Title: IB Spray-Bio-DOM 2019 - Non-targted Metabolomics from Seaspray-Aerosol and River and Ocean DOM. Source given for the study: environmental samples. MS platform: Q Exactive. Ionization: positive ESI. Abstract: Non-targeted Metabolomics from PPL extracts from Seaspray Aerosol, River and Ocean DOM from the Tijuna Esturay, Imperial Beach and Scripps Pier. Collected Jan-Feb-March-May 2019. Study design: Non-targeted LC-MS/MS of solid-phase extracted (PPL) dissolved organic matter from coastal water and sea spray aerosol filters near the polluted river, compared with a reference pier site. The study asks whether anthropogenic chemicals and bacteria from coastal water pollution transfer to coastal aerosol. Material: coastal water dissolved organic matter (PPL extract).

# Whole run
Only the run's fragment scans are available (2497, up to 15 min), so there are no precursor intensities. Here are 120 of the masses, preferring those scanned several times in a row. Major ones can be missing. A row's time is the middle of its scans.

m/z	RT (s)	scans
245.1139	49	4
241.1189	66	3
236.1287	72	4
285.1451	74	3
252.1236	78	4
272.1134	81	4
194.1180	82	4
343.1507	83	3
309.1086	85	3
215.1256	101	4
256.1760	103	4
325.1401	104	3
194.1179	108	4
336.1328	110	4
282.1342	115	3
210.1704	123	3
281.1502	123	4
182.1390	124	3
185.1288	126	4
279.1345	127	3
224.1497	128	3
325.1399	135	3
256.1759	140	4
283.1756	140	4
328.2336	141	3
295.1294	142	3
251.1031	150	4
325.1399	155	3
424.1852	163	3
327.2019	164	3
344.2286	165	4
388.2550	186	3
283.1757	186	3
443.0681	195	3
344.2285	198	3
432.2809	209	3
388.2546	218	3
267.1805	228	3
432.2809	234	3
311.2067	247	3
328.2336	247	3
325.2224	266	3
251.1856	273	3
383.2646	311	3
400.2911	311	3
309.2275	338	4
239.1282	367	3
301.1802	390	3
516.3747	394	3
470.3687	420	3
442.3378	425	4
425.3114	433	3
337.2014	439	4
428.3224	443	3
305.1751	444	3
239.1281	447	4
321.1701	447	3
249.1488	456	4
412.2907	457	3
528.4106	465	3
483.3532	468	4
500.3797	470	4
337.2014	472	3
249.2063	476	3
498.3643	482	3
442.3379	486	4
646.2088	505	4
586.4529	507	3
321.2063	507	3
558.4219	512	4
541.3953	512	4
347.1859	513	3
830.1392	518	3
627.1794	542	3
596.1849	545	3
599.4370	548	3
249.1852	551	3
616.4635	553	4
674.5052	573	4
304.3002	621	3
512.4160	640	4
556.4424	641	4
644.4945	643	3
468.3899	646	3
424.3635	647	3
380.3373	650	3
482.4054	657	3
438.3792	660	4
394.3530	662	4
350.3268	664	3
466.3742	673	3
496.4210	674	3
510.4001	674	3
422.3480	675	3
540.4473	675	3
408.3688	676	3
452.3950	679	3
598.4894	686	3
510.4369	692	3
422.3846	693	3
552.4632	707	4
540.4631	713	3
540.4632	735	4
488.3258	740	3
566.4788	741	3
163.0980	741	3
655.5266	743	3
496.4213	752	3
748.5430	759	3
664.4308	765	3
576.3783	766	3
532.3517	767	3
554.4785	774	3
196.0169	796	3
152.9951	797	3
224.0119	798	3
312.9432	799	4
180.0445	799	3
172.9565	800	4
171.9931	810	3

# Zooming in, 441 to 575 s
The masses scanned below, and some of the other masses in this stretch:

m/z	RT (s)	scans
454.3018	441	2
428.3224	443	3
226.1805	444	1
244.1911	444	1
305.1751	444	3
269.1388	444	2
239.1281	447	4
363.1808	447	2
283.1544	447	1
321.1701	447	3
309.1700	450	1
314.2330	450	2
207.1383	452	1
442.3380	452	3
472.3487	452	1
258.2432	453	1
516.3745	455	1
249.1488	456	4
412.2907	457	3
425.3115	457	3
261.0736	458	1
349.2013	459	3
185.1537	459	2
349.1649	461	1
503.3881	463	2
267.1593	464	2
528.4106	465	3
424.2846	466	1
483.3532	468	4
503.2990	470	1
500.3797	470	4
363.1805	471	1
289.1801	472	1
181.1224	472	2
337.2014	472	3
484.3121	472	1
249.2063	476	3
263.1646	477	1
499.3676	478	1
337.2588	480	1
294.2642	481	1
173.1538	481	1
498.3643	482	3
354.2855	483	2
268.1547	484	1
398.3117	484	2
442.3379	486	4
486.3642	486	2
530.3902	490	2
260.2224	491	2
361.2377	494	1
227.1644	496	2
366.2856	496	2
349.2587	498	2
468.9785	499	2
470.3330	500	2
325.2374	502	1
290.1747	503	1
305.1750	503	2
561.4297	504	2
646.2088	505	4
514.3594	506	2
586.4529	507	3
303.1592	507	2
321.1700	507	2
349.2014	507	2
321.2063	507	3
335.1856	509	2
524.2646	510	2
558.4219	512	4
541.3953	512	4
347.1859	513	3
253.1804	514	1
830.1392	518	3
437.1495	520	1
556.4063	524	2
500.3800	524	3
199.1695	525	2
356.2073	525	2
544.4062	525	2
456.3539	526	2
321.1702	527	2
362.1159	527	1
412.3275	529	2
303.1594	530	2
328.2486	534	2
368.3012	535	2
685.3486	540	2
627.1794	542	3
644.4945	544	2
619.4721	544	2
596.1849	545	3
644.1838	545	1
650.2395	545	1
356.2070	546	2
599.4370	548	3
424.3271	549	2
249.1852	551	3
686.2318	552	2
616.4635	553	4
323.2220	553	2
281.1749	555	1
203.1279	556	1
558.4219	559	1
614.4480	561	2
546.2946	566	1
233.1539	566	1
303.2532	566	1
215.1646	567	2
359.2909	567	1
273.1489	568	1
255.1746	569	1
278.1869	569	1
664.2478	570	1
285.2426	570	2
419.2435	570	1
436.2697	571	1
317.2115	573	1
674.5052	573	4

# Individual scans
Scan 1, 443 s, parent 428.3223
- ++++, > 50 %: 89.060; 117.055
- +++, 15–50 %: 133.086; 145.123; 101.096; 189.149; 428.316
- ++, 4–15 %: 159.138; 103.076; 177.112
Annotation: Likely formula C20H42O8 ([M+NH4]+, ion C20H46NO8+). Estimated probability 0.90.
Peak assignments:
- 89.060: C4H9O2+
- 101.096: C6H13O+
- 103.076: C5H11O2+
- 117.055: C5H9O3+
- 133.086: C6H13O3+
- 145.123: C8H17O2+
- 159.138: C9H19O2+
- 177.112: C8H17O4+
- 189.149: C10H21O3+

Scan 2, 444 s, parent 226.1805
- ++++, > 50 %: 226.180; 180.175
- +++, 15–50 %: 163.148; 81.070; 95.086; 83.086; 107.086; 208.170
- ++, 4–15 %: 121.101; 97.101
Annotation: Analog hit: Brassylic acid | O=C(O)CCCCCCCCCCCC(=O)O | [M+H-H2O]+ | delta -0.9840 | +HN -O. Ion formula C13H24NO2+. Probably O replaced by NH (such as acid to amide); the site is not known. The scaffold is a hypothesis.
Peak assignments:
- 81.070: C6H9+
- 83.086: C6H11+
- 95.086: C7H11+
- 97.101: C7H13+
- 107.086: C8H11+
- 121.101: C9H13+
- 163.148: C12H19+ (loss of CH5NO2)
- 180.175: C12H22N+ (loss of CH2O2)
- 208.170: C13H22NO+ (loss of H2O)
- 226.180: precursor

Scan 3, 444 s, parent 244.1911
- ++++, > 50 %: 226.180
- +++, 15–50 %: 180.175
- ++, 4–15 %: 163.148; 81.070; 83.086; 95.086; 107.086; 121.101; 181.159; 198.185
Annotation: Likely formula C13H25NO3 ([M+H]+, ion C13H26NO3+). Estimated probability 0.99.
Peak assignments:
- 81.070: C6H9+
- 83.086: C6H11+
- 95.086: C7H11+
- 107.086: C8H11+
- 121.101: C9H13+
- 163.148: C12H19+
- 180.175: C12H22N+ (loss of CH2O2 + H2O)
- 181.159: C12H21O+ (loss of CH5NO2)
- 198.185: C12H24NO+ (loss of CH2O2)
- 226.180: C13H24NO2+ (loss of H2O)
Structure candidates for C13H25NO3 [M+H]+, most likely first:
- 0.21 13-amino-13-oxotridecanoic acid, NC(=O)CCCCCCCCCCCC(=O)O (in silico)
- 0.79 other

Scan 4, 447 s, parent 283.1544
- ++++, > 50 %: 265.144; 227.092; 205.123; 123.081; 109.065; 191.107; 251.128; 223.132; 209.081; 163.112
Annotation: Composition C15H23O5+; not identified further. Estimated probability 1.00.
Peak assignments:
- 109.065: C7H9O+
- 123.081: C8H11O+
- 163.112: C11H15O+
- 191.107: C12H15O2+ (loss of C3H8O3)
- 205.123: C13H17O2+ (loss of C2H6O3)
- 209.081: C11H13O4+ (loss of C4H10O)
- 227.092: C11H15O5+ (loss of C4H8)
- 251.128: C14H19O4+ (loss of CH4O)
- 265.144: C15H21O4+ (loss of H2O)

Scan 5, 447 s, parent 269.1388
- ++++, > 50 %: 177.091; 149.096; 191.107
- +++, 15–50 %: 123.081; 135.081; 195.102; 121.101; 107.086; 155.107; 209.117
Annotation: Composition C14H21O5+; not identified further. Estimated probability 1.00.
Peak assignments:
- 107.086: C8H11+
- 121.101: C9H13+
- 123.081: C8H11O+
- 135.081: C9H11O+
- 149.096: C10H13O+
- 155.107: C9H15O2+
- 177.091: C11H13O2+ (loss of C3H8O3)
- 191.107: C12H15O2+ (loss of C2H6O3)
- 195.102: C11H15O3+ (loss of C3H6O2)
- 209.117: C12H17O3+ (loss of C2H4O2)

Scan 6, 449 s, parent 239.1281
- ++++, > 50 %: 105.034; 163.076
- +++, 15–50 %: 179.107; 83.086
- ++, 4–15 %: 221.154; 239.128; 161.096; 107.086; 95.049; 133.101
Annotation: Likely formula C13H18O4 ([M+H]+, ion C13H19O4+). Estimated probability 0.97.
Peak assignments:
- 83.086: C6H11+
- 95.049: C6H7O+
- 105.034: C7H5O+
- 107.086: C8H11+
- 133.101: C10H13+
- 161.096: C11H13O+ (loss of C2H6O3)
- 163.076: C10H11O2+ (loss of C3H8O2)
- 179.107: C11H15O2+ (loss of C2H4O2)
- 239.128: precursor

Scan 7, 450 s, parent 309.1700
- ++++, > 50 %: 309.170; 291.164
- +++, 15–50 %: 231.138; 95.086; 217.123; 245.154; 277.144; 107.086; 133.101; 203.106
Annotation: Composition C17H25O5+; not identified further. Estimated probability 1.00.
Peak assignments:
- 95.086: C7H11+
- 107.086: C8H11+
- 133.101: C10H13+
- 203.106: C13H15O2+
- 217.123: C14H17O2+ (loss of C3H8O3)
- 231.138: C15H19O2+ (loss of C2H6O3)
- 245.154: C16H21O2+ (loss of CH2O2 + H2O)
- 277.144: C16H21O4+ (loss of CH4O)
- 309.170: precursor

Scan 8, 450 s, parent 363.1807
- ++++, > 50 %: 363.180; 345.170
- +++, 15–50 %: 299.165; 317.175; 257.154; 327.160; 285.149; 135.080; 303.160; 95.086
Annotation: Likely formula C20H26O6 ([M+H]+, ion C20H27O6+). Estimated probability 0.93.
Peak assignments:
- 95.086: C7H11+
- 135.080: C9H11O+
- 257.154: C17H21O2+
- 285.149: C18H21O3+ (loss of C2H6O3)
- 299.165: C19H23O3+ (loss of CH2O2 + H2O)
- 303.160: C18H23O4+ (loss of C2H4O2)
- 317.175: C19H25O4+ (loss of CH2O2)
- 327.160: C20H23O4+ (loss of 2 H2O)
- 345.170: C20H25O5+ (loss of H2O)
- 363.180: precursor

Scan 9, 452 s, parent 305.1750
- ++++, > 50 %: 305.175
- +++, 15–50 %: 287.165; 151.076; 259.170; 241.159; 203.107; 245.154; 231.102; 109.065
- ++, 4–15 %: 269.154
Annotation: Composition C18H25O4+; not identified further. Estimated probability 1.00.
Peak assignments:
- 109.065: C7H9O+
- 151.076: C9H11O2+
- 203.107: C13H15O2+
- 231.102: C14H15O3+ (loss of C4H10O)
- 241.159: C17H21O+ (loss of CH2O2 + H2O)
- 245.154: C16H21O2+ (loss of C2H4O2)
- 259.170: C17H23O2+ (loss of CH2O2)
- 269.154: C18H21O2+ (loss of 2 H2O)
- 287.165: C18H23O3+ (loss of H2O)
- 305.175: precursor

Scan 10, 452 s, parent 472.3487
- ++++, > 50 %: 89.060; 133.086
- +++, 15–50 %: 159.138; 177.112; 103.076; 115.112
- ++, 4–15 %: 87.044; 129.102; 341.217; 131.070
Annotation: Likely formula C22H46O9 ([M+NH4]+, ion C22H50NO9+). Estimated probability 0.98.
Peak assignments:
- 87.044: C4H7O2+
- 89.060: C4H9O2+
- 103.076: C5H11O2+
- 115.112: C7H15O+
- 131.070: C6H11O3+
- 133.086: C6H13O3+
- 159.138: C9H19O2+
- 177.112: C8H17O4+
- 341.217: C15H33O8+

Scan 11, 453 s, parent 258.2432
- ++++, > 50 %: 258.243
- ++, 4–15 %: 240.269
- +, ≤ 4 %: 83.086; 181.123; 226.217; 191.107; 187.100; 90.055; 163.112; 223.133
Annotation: Tentative composition C15H32NO2+.

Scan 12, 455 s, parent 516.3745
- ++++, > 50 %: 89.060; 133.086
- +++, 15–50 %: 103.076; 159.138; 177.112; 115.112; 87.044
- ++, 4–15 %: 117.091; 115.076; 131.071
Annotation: Likely formula C24H50O10 ([M+NH4]+, ion C24H54NO10+). Estimated probability 0.99. Class: Organooxygen compounds.
Peak assignments:
- 87.044: C4H7O2+
- 89.060: C4H9O2+
- 103.076: C5H11O2+
- 115.076: C6H11O2+
- 115.112: C7H15O+
- 117.091: C6H13O2+
- 131.071: C6H11O3+
- 133.086: C6H13O3+
- 159.138: C9H19O2+
- 177.112: C8H17O4+

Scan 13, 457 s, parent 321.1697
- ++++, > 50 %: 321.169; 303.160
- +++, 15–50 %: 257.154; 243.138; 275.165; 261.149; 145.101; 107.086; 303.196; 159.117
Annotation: Likely formula C18H24O5 ([M+H]+, ion C18H25O5+). Estimated probability 0.90.
Peak assignments:
- 107.086: C8H11+
- 145.101: C11H13+
- 159.117: C12H15+
- 243.138: C16H19O2+ (loss of C2H6O3)
- 257.154: C17H21O2+ (loss of CH2O2 + H2O)
- 261.149: C16H21O3+ (loss of C2H4O2)
- 275.165: C17H23O3+ (loss of CH2O2)
- 303.160: C18H23O4+ (loss of H2O)
- 321.169: precursor

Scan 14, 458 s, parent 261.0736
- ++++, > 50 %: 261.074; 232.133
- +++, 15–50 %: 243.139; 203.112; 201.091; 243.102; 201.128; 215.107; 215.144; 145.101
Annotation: Likely formula C12H14O5 ([M+Na]+, ion C12H14NaO5+).

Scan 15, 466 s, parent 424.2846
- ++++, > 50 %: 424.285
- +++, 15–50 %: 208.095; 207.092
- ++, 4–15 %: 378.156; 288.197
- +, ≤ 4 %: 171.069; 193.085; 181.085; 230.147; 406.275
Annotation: Neutral losses: H2O to 406.275.

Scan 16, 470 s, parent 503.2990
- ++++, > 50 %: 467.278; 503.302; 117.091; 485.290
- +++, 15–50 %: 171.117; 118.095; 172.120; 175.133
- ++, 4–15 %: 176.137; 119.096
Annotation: Neutral losses: H2O to 485.290, 2 H2O to 467.278. Small ions: 171.117 C13H15+, 117.091 C6H13O2+.

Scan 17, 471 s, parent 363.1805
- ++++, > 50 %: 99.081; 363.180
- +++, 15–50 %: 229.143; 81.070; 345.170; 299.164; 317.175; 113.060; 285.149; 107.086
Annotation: Likely formula C20H26O6 ([M+H]+, ion C20H27O6+). Estimated probability 0.84.
Peak assignments:
- 81.070: C6H9+
- 99.081: C6H11O+
- 107.086: C8H11+
- 113.060: C6H9O2+
- 285.149: C18H21O3+ (loss of C2H6O3)
- 299.164: C19H23O3+ (loss of CH2O2 + H2O)
- 317.175: C19H25O4+ (loss of CH2O2)
- 345.170: C20H25O5+ (loss of H2O)
- 363.180: precursor

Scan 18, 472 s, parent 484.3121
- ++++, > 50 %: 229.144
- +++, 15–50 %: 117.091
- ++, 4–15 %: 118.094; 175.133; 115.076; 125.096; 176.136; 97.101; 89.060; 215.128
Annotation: Likely formula C22H42O10 ([M+NH4]+, ion C22H46NO10+). This scan alone may not settle the call. Estimated probability 0.77.
Peak assignments:
- 89.060: C4H9O2+
- 97.101: C7H13+
- 115.076: C6H11O2+
- 117.091: C6H13O2+
- 125.096: C8H13O+
- 175.133: C9H19O3+
- 215.128: C11H19O4+
- 229.144: C12H21O4+

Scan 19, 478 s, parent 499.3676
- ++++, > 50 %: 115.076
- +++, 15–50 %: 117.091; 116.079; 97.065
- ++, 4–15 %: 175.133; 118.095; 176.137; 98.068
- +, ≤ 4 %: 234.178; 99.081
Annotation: Tentative composition C24H52NO9+. The selected precursor is its M+1 isotope peak. Estimated probability 0.65.

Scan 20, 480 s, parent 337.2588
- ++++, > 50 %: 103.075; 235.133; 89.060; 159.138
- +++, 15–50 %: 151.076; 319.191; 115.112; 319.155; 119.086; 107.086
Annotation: Likely formula C17H36O6 ([M+H]+, ion C17H37O6+). Estimated probability 0.77.
Peak assignments:
- 89.060: C4H9O2+
- 103.075: C5H11O2+
- 107.086: C8H11+
- 115.112: C7H15O+
- 119.086: C9H11+
- 151.076: C9H11O2+
- 159.138: C9H19O2+

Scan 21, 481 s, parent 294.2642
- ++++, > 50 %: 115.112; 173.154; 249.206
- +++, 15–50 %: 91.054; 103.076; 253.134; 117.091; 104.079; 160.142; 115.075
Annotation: Likely formula C15H32O4 ([M+NH4]+, ion C15H36NO4+). Estimated probability 0.87. Class: Organooxygen compounds.
Peak assignments:
- 91.054: C7H7+
- 103.076: C5H11O2+
- 115.075: C6H11O2+
- 115.112: C7H15O+
- 117.091: C6H13O2+
- 249.206: C13H29O4+ (loss of C2H7N)

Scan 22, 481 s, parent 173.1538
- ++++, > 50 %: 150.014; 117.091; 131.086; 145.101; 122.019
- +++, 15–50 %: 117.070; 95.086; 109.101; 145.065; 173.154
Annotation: Likely formula C10H20O2 ([M+H]+, ion C10H21O2+).

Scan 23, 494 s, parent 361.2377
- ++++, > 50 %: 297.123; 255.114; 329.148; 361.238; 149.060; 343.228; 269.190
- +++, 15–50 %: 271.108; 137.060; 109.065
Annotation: Likely formula C22H32O4 ([M+H]+, ion C22H33O4+). Estimated probability 0.77.
Peak assignments:
- 109.065: C7H9O+
- 137.060: C8H9O2+
- 149.060: C9H9O2+
- 269.190: C19H25O+ (loss of C3H8O3)
- 343.228: C22H31O3+ (loss of H2O)
- 361.238: precursor
Structure candidates for C22H32O4 [M+H]+, most likely first:
- 0.29 9alpha-hydroxy-3-oxo-23,24-bisnorchol-4-en-22-oate, CC(C(=O)O)C1CCC2C3CCC4=CC(=O)CCC4(C)C3(O)CCC12C
- 0.04 CC(C(=O)O)C1(O)CCC2C3CCC4=CC(=O)CCC4(C)C3CCC21C
- 0.03 CC12CC(O)C3(C)C(CCC4=CC(=O)CCC43C)C1CCC2C(=O)CO
- 0.64 other

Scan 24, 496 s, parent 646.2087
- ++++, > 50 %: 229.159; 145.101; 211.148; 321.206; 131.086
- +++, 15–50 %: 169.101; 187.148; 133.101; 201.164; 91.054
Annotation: Small ions: 169.101 C13H13+, 145.101 C11H13+, 133.101 C10H13+, 131.086 C10H11+, 91.054 C7H7+. Commonly read as 91.054 (benzyl or tropylium), though other structures fit. Ranked ion formulas (unconfirmed): C38H32NO9+, score 0.25.

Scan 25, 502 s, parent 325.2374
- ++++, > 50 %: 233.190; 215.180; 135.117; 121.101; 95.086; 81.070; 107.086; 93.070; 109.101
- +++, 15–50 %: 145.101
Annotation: Probably MG 16:3, C19H32O4, as [M+H]+. Estimated probability 0.86.
Peak assignments:
- 81.070: C6H9+
- 93.070: C7H9+
- 95.086: C7H11+
- 107.086: C8H11+
- 109.101: C8H13+
- 121.101: C9H13+
- 135.117: C10H15+
- 145.101: C11H13+
- 215.180: C16H23+
- 233.190: C16H25O+ (loss of C3H8O3)

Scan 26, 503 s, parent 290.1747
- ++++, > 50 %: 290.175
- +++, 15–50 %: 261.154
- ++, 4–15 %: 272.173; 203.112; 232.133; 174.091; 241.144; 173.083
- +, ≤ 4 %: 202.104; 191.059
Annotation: Unassigned.

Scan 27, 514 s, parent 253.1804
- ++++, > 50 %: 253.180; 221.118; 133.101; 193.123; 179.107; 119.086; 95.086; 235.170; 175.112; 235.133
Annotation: Likely formula C15H24O3 ([M+H]+, ion C15H25O3+). Estimated probability 0.88.
Peak assignments:
- 95.086: C7H11+
- 119.086: C9H11+
- 133.101: C10H13+
- 175.112: C12H15O+
- 179.107: C11H15O2+ (loss of C4H10O)
- 193.123: C12H17O2+ (loss of C3H8O)
- 235.170: C15H23O2+ (loss of H2O)
- 253.180: precursor

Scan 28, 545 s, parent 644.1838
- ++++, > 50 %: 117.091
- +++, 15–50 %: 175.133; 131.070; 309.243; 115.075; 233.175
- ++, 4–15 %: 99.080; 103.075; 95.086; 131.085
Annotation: Ranked ion formulas (unconfirmed): C27H34NO17+, score 0.62. Assuming C27H34NO17+: peaks explained: 233.175 C12H25O4+, 175.133 C9H19O3+, 131.085 C10H11+, 131.070 C6H11O3+, 117.091 C6H13O2+, 115.075 C6H11O2+, 103.075 C5H11O2+, 99.080 C6H11O+, 95.086 C7H11+.

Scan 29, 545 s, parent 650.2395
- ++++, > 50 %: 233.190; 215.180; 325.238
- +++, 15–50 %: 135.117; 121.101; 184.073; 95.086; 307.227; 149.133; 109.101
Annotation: Ranked ion formulas (unconfirmed): C38H36NO9+, score 0.59. If right, neutral C38H35NO9, [M+H]+. Assuming C38H36NO9+: peaks explained: 233.190 C16H25O+, 215.180 C16H23+, 149.133 C11H17+, 135.117 C10H15+, 121.101 C9H13+, 109.101 C8H13+, 95.086 C7H11+.

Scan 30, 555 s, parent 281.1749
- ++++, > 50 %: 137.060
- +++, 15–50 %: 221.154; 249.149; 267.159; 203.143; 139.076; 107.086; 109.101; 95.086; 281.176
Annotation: Likely formula C16H24O4 ([M+H]+, ion C16H25O4+). Estimated probability 0.90.
Peak assignments:
- 95.086: C7H11+
- 107.086: C8H11+
- 109.101: C8H13+
- 137.060: C8H9O2+
- 139.076: C8H11O2+
- 203.143: C14H19O+ (loss of C2H6O3)
- 221.154: C14H21O2+ (loss of C2H4O2)
- 249.149: C15H21O3+ (loss of CH4O)
- 267.159: C15H23O4+ (loss of CH2)
- 281.176: precursor

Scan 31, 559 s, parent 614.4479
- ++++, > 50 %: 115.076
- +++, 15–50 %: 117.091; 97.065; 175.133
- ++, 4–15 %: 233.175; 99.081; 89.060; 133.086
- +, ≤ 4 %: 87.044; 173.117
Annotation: Likely formula C30H60O11 ([M+NH4]+, ion C30H64NO11+). Estimated probability 0.95. Class: Organooxygen compounds.
Peak assignments:
- 89.060: C4H9O2+
- 97.065: C6H9O+
- 99.081: C6H11O+
- 115.076: C6H11O2+
- 117.091: C6H13O2+
- 133.086: C6H13O3+
- 175.133: C9H19O3+
- 233.175: C12H25O4+
Structure candidates for C30H60O11 [M+NH4]+, most likely first:
- 0.14 CC(O)COC(C)COC(C)COC(C)COC(C)COC(C)COC(C)COC(C)COC(C)COCC1CO1 (in silico)
- 0.03 CC(CO)OCC(C)OCC(C)OCC(C)OCC(C)OCC(C)OCC(C)OCC(C)OCC(C)OCC1CO1 (in silico)
- 0.83 other

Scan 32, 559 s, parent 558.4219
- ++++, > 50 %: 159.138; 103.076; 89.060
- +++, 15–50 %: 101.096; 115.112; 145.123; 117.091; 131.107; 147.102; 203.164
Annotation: Likely formula C27H56O10 ([M+NH4]+, ion C27H60NO10+). Estimated probability 0.92.
Peak assignments:
- 89.060: C4H9O2+
- 101.096: C6H13O+
- 103.076: C5H11O2+
- 115.112: C7H15O+
- 117.091: C6H13O2+
- 131.107: C7H15O2+
- 145.123: C8H17O2+
- 147.102: C7H15O3+
- 159.138: C9H19O2+
- 203.164: C11H23O3+
Structure candidates for C27H56O10 [M+NH4]+, most likely first:
- 0.11 CCCCCOCCOCCOCCOCCOCCOCCOCCOCCOCCOCCCC
- 0.89 other

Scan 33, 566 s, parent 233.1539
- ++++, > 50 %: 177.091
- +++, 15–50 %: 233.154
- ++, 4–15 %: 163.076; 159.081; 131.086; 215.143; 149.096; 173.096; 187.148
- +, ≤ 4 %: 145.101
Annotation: Composition C15H21O2+; not identified further. May be an in-source fragment. Estimated probability 1.00.
Peak assignments:
- 131.086: C10H11+
- 149.096: C10H13O+ (loss of C5H8O)
- 159.081: C11H11O+ (loss of C4H10O)
- 163.076: C10H11O2+ (loss of C5H10)
- 173.096: C12H13O+ (loss of C3H8O)
- 177.091: C11H13O2+ (loss of C4H8)
- 187.148: C14H19+ (loss of CH2O2)
- 215.143: C15H19O+ (loss of H2O)
- 233.154: precursor

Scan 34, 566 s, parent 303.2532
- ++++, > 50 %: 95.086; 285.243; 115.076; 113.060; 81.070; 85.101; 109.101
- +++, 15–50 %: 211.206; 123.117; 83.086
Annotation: A weak lead: MG 14:0, C17H34O4, [M+H]+. Estimated probability 0.58.
Peak assignments:
- 81.070: C6H9+
- 83.086: C6H11+
- 85.101: C6H13+
- 95.086: C7H11+
- 109.101: C8H13+
- 113.060: C6H9O2+
- 115.076: C6H11O2+
- 123.117: C9H15+
- 211.206: C14H27O+ (loss of C3H8O3)
- 285.243: C17H33O3+ (loss of H2O)

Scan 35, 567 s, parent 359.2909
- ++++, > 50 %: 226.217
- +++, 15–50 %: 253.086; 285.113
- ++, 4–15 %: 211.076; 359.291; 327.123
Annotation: Likely formula C19H38N2O4 ([M+H]+, ion C19H39N2O4+). Estimated probability 0.80.
Peak assignments:
- 226.217: C14H28NO+
- 359.291: precursor
Structure candidates for C19H38N2O4 [M+H]+, most likely first:
- 0.19 CCCCCCCCCCCC(=O)NCCN(CCO)CCC(=O)O
- 0.06 CCCCCCCCCCCC(=O)NCCN(CCO)C(C)C(=O)O
- 0.75 other

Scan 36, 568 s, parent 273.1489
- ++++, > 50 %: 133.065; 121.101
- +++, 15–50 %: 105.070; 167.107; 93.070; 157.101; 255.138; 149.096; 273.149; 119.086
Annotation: Composition C17H21O3+; not identified further. Estimated probability 0.99.
Peak assignments:
- 93.070: C7H9+
- 105.070: C8H9+
- 119.086: C9H11+
- 121.101: C9H13+
- 133.065: C9H9O+
- 149.096: C10H13O+
- 157.101: C12H13+
- 167.107: C10H15O2+
- 255.138: C17H19O2+ (loss of H2O)
- 273.149: precursor

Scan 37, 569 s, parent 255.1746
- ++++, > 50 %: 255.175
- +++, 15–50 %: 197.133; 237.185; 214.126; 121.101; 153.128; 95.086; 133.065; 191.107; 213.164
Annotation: Composition C18H23O+; not identified further. Estimated probability 0.94.
Peak assignments:
- 95.086: C7H11+
- 121.101: C9H13+
- 133.065: C9H9O+
- 153.128: C10H17O+
- 197.133: C15H17+ (loss of C3H6O)
- 213.164: C16H21+ (loss of C2H2O)
- 255.175: precursor

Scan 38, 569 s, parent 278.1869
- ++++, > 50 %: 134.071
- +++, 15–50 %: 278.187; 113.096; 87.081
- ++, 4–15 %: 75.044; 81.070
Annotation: Likely formula C15H23N3O2 ([M+H]+, ion C15H24N3O2+). This scan alone may not settle the call. Estimated probability 0.79.
Peak assignments:
- 75.044: C3H7O2+
- 81.070: C6H9+
- 87.081: C5H11O+
- 113.096: C7H13O+
- 134.071: C7H8N3+
- 278.187: precursor

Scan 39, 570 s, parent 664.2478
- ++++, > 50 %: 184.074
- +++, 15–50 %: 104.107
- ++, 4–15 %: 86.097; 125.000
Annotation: Small ions: 104.107 C5H14NO+, 86.097 C5H12N+. Commonly read as 104.107 (choline), though other structures fit. Ranked ion formulas (unconfirmed): C32H39N3NaO11+, score 0.12.

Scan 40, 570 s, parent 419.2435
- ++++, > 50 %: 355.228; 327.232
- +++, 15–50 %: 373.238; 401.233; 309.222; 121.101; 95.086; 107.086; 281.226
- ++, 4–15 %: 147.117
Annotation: Composition C24H35O6+; not identified further. Estimated probability 1.00.
Peak assignments:
- 95.086: C7H11+
- 107.086: C8H11+
- 121.101: C9H13+
- 147.117: C11H15+
- 281.226: C21H29+
- 309.222: C22H29O+
- 327.232: C22H31O2+ (loss of C2H4O4)
- 355.228: C23H31O3+ (loss of CH2O2 + H2O)
- 373.238: C23H33O4+ (loss of CH2O2)
- 401.233: C24H33O5+ (loss of H2O)

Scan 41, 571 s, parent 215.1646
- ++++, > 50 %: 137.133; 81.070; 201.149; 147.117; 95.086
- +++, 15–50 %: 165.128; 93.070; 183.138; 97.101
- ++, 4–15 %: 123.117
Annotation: Likely formula C12H22O3 ([M+H]+, ion C12H23O3+). Estimated probability 0.98.
Peak assignments:
- 81.070: C6H9+
- 93.070: C7H9+
- 95.086: C7H11+
- 97.101: C7H13+
- 123.117: C9H15+ (loss of C3H8O3)
- 137.133: C10H17+ (loss of C2H6O3)
- 147.117: C11H15+
- 165.128: C11H17O+
- 183.138: C11H19O2+ (loss of CH4O)
- 201.149: C11H21O3+ (loss of CH2)

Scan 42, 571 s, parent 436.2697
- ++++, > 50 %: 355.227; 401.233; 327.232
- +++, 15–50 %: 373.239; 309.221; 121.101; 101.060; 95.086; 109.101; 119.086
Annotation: Likely formula C24H34O6 ([M+NH4]+, ion C24H38NO6+). Estimated probability 0.96.
Peak assignments:
- 95.086: C7H11+
- 101.060: C5H9O2+
- 109.101: C8H13+
- 119.086: C9H11+
- 121.101: C9H13+
- 309.221: C22H29O+
- 327.232: C22H31O2+
- 355.227: C23H31O3+
- 373.239: C23H33O4+ (loss of CH5NO2)
- 401.233: C24H33O5+ (loss of H2O + NH3)
Structure candidates for C24H34O6 [M+NH4]+, most likely first:
- 0.18 CC(C)C1=CC23CCC4C(C)(C(=O)O)CCCC4(C)C2CC1C(C(=O)O)C3C(=O)O
- 0.82 other

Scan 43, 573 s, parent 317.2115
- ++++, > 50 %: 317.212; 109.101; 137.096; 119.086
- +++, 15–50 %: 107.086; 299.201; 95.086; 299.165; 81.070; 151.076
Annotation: Likely formula C20H28O3 ([M+H]+, ion C20H29O3+). Estimated probability 0.76.
Peak assignments:
- 81.070: C6H9+
- 95.086: C7H11+
- 107.086: C8H11+
- 109.101: C8H13+
- 119.086: C9H11+
- 137.096: C9H13O+
- 151.076: C9H11O2+
- 299.201: C20H27O2+ (loss of H2O)
- 317.212: precursor
Structure candidates for C20H28O3 [M+H]+, most likely first:
- 0.18 hydroxyretinoate, CC(C=CC1=C(C)C(O)CCC1(C)C)=CC=CC(C)=CC(=O)O
- 0.07 CC(C=CC1=C(C)C(=O)C(O)CC1(C)C)=CC=CC(C)=CCO
- 0.05 CC(C=CC=C(C)C=CC(=O)C1(C)CC(O)CC1(C)C)=CC=O
- 0.03 CC(C=CC=C(C)C=CC12OC1(C)CC(O)CC2(C)C)=CC=O (in silico)
- 0.67 other

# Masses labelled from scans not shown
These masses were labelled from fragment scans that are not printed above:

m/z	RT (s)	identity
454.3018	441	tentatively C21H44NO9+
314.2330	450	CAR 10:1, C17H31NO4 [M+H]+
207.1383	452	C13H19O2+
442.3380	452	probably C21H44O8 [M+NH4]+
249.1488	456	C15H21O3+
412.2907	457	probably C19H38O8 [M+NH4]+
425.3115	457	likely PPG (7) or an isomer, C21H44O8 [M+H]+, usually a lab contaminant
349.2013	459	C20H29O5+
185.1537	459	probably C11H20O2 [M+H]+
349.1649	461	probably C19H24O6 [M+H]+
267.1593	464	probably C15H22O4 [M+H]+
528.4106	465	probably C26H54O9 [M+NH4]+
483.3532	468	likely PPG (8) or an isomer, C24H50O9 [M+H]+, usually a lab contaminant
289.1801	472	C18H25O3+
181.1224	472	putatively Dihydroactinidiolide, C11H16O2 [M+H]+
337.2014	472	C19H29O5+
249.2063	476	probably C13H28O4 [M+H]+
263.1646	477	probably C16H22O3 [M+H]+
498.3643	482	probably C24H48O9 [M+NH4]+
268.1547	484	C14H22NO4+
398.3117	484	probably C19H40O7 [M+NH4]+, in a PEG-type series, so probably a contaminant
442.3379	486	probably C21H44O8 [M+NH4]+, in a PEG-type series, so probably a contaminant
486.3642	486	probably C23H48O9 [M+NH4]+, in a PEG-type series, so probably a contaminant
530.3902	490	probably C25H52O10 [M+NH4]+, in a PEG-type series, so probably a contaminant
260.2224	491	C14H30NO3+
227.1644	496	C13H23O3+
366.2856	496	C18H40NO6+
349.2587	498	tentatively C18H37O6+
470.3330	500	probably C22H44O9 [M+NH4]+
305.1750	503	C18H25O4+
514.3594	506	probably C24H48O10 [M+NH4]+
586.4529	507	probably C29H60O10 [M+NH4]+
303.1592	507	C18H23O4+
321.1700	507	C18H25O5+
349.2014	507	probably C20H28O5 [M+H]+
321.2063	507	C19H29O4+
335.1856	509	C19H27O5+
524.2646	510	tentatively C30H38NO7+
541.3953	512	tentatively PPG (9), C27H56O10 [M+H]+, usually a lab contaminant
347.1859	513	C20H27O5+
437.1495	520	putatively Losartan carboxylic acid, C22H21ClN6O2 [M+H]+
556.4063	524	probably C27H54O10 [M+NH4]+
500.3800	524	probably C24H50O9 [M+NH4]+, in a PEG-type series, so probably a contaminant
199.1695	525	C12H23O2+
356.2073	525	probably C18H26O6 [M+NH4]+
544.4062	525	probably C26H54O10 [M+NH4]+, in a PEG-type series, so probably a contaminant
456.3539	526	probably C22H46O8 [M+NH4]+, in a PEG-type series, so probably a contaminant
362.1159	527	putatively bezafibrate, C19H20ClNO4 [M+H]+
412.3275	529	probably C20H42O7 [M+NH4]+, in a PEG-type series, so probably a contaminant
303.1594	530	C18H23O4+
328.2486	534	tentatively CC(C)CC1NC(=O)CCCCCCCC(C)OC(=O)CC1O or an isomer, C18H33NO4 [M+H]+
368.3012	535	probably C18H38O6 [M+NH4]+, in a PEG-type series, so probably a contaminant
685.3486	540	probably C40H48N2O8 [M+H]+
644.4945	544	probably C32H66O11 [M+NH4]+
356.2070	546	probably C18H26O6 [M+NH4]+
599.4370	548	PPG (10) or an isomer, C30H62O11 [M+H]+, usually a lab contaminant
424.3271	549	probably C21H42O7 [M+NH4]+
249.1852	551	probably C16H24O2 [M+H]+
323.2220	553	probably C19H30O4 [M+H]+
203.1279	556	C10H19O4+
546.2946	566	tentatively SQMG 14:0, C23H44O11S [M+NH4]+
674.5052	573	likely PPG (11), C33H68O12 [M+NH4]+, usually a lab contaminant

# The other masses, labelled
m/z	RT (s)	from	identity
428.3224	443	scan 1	probably C20H42O8 [M+NH4]+, in a PEG-type series, so probably a contaminant
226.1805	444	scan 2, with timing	probably [M+H-H2O]+ of the molecule that gives 244.1911 (C13H25NO3)
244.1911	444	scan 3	probably C13H25NO3 [M+H]+
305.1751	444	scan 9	C18H25O4+
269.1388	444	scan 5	C14H21O5+
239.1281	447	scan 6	probably C13H18O4 [M+H]+
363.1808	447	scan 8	probably C20H26O6 [M+H]+
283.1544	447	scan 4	C15H23O5+
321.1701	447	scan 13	probably C18H24O5 [M+H]+
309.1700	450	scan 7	C17H25O5+
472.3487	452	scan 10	probably C22H46O9 [M+NH4]+, in a PEG-type series, so probably a contaminant
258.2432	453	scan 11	tentatively C15H32NO2+
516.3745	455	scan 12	probably C24H50O10 [M+NH4]+, in a PEG-type series, so probably a contaminant
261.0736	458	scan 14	probably C12H14O5 [M+Na]+
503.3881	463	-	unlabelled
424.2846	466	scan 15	unlabelled
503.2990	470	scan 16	unlabelled
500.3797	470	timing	probably [M+NH4]+ of the molecule that gives 483.3532 (likely PPG (8) or an isomer), usually a lab contaminant
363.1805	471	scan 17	probably C20H26O6 [M+H]+
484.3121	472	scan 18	probably C22H42O10 [M+NH4]+
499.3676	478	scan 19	perhaps an isotope peak of C24H52NO9+
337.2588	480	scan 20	probably C17H36O6 [M+H]+
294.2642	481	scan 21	probably C15H32O4 [M+NH4]+
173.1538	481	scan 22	probably C10H20O2 [M+H]+
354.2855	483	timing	probably [M+NH4]+ of the molecule that gives 337.2588 (C17H36O6)
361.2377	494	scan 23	probably C22H32O4 [M+H]+
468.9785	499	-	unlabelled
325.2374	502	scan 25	likely MG 16:3, C19H32O4 [M+H]+
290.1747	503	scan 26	unlabelled
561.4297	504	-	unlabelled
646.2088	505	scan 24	unlabelled
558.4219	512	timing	probably [M+NH4]+ of the molecule that gives 541.3953 (tentatively PPG (9)), usually a lab contaminant
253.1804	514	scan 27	probably C15H24O3 [M+H]+
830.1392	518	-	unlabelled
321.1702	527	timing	probably [M+H-H2O]+ of the molecule that gives 356.2073 (C18H26O6)
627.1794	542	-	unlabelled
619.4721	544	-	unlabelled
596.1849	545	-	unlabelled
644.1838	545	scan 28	unlabelled
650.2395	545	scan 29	unlabelled
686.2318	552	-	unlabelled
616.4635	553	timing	probably [M+NH4]+ of the molecule that gives 599.4370 (PPG (10) or an isomer), usually a lab contaminant
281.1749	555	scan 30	probably C16H24O4 [M+H]+
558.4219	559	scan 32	probably C27H56O10 [M+NH4]+
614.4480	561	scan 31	probably C30H60O11 [M+NH4]+
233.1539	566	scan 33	C15H21O2+
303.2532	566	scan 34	tentatively MG 14:0, C17H34O4 [M+H]+
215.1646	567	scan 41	probably C12H22O3 [M+H]+
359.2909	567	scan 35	probably C19H38N2O4 [M+H]+
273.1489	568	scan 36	C17H21O3+
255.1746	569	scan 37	C18H23O+
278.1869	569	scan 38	probably C15H23N3O2 [M+H]+
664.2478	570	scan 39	unlabelled
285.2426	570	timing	probably [M+H-H2O]+ of the molecule that gives 303.2532 (tentatively MG 14:0)
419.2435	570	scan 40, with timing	probably [M+H]+ of the molecule that gives 436.2697 (C24H34O6)
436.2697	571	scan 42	probably C24H34O6 [M+NH4]+
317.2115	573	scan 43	probably C20H28O3 [M+H]+

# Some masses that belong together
- At 444 s, 2 masses probably come from one molecule, C13H25NO3: 244.1911 [M+H]+ and 226.1805 [M+H-H2O]+.
- At 468 s, 2 masses probably come from one molecule, likely PPG (8) or an isomer (C24H50O9), usually a lab contaminant: 483.3532 [M+H]+ and 500.3797 [M+NH4]+.
- At 480 s, 2 masses probably come from one molecule, C17H36O6: 337.2588 [M+H]+ and 354.2855 [M+NH4]+.
- At 512 s, 2 masses probably come from one molecule, tentatively PPG (9) (C27H56O10), usually a lab contaminant: 541.3953 [M+H]+ and 558.4219 [M+NH4]+.
- At 525 s, 2 masses probably come from one molecule, C18H26O6: 356.2073 [M+NH4]+ and 321.1702 [M+H-H2O]+.
- At 548 s, 2 masses probably come from one molecule, PPG (10) or an isomer (C30H62O11), usually a lab contaminant: 599.4370 [M+H]+ and 616.4635 [M+NH4]+.
- At 566 s, 2 masses probably come from one molecule, tentatively MG 14:0 (C17H34O4): 303.2532 [M+H]+ and 285.2426 [M+H-H2O]+.
- At 571 s, 2 masses probably come from one molecule, C24H34O6: 436.2697 [M+NH4]+ and 419.2435 [M+H]+.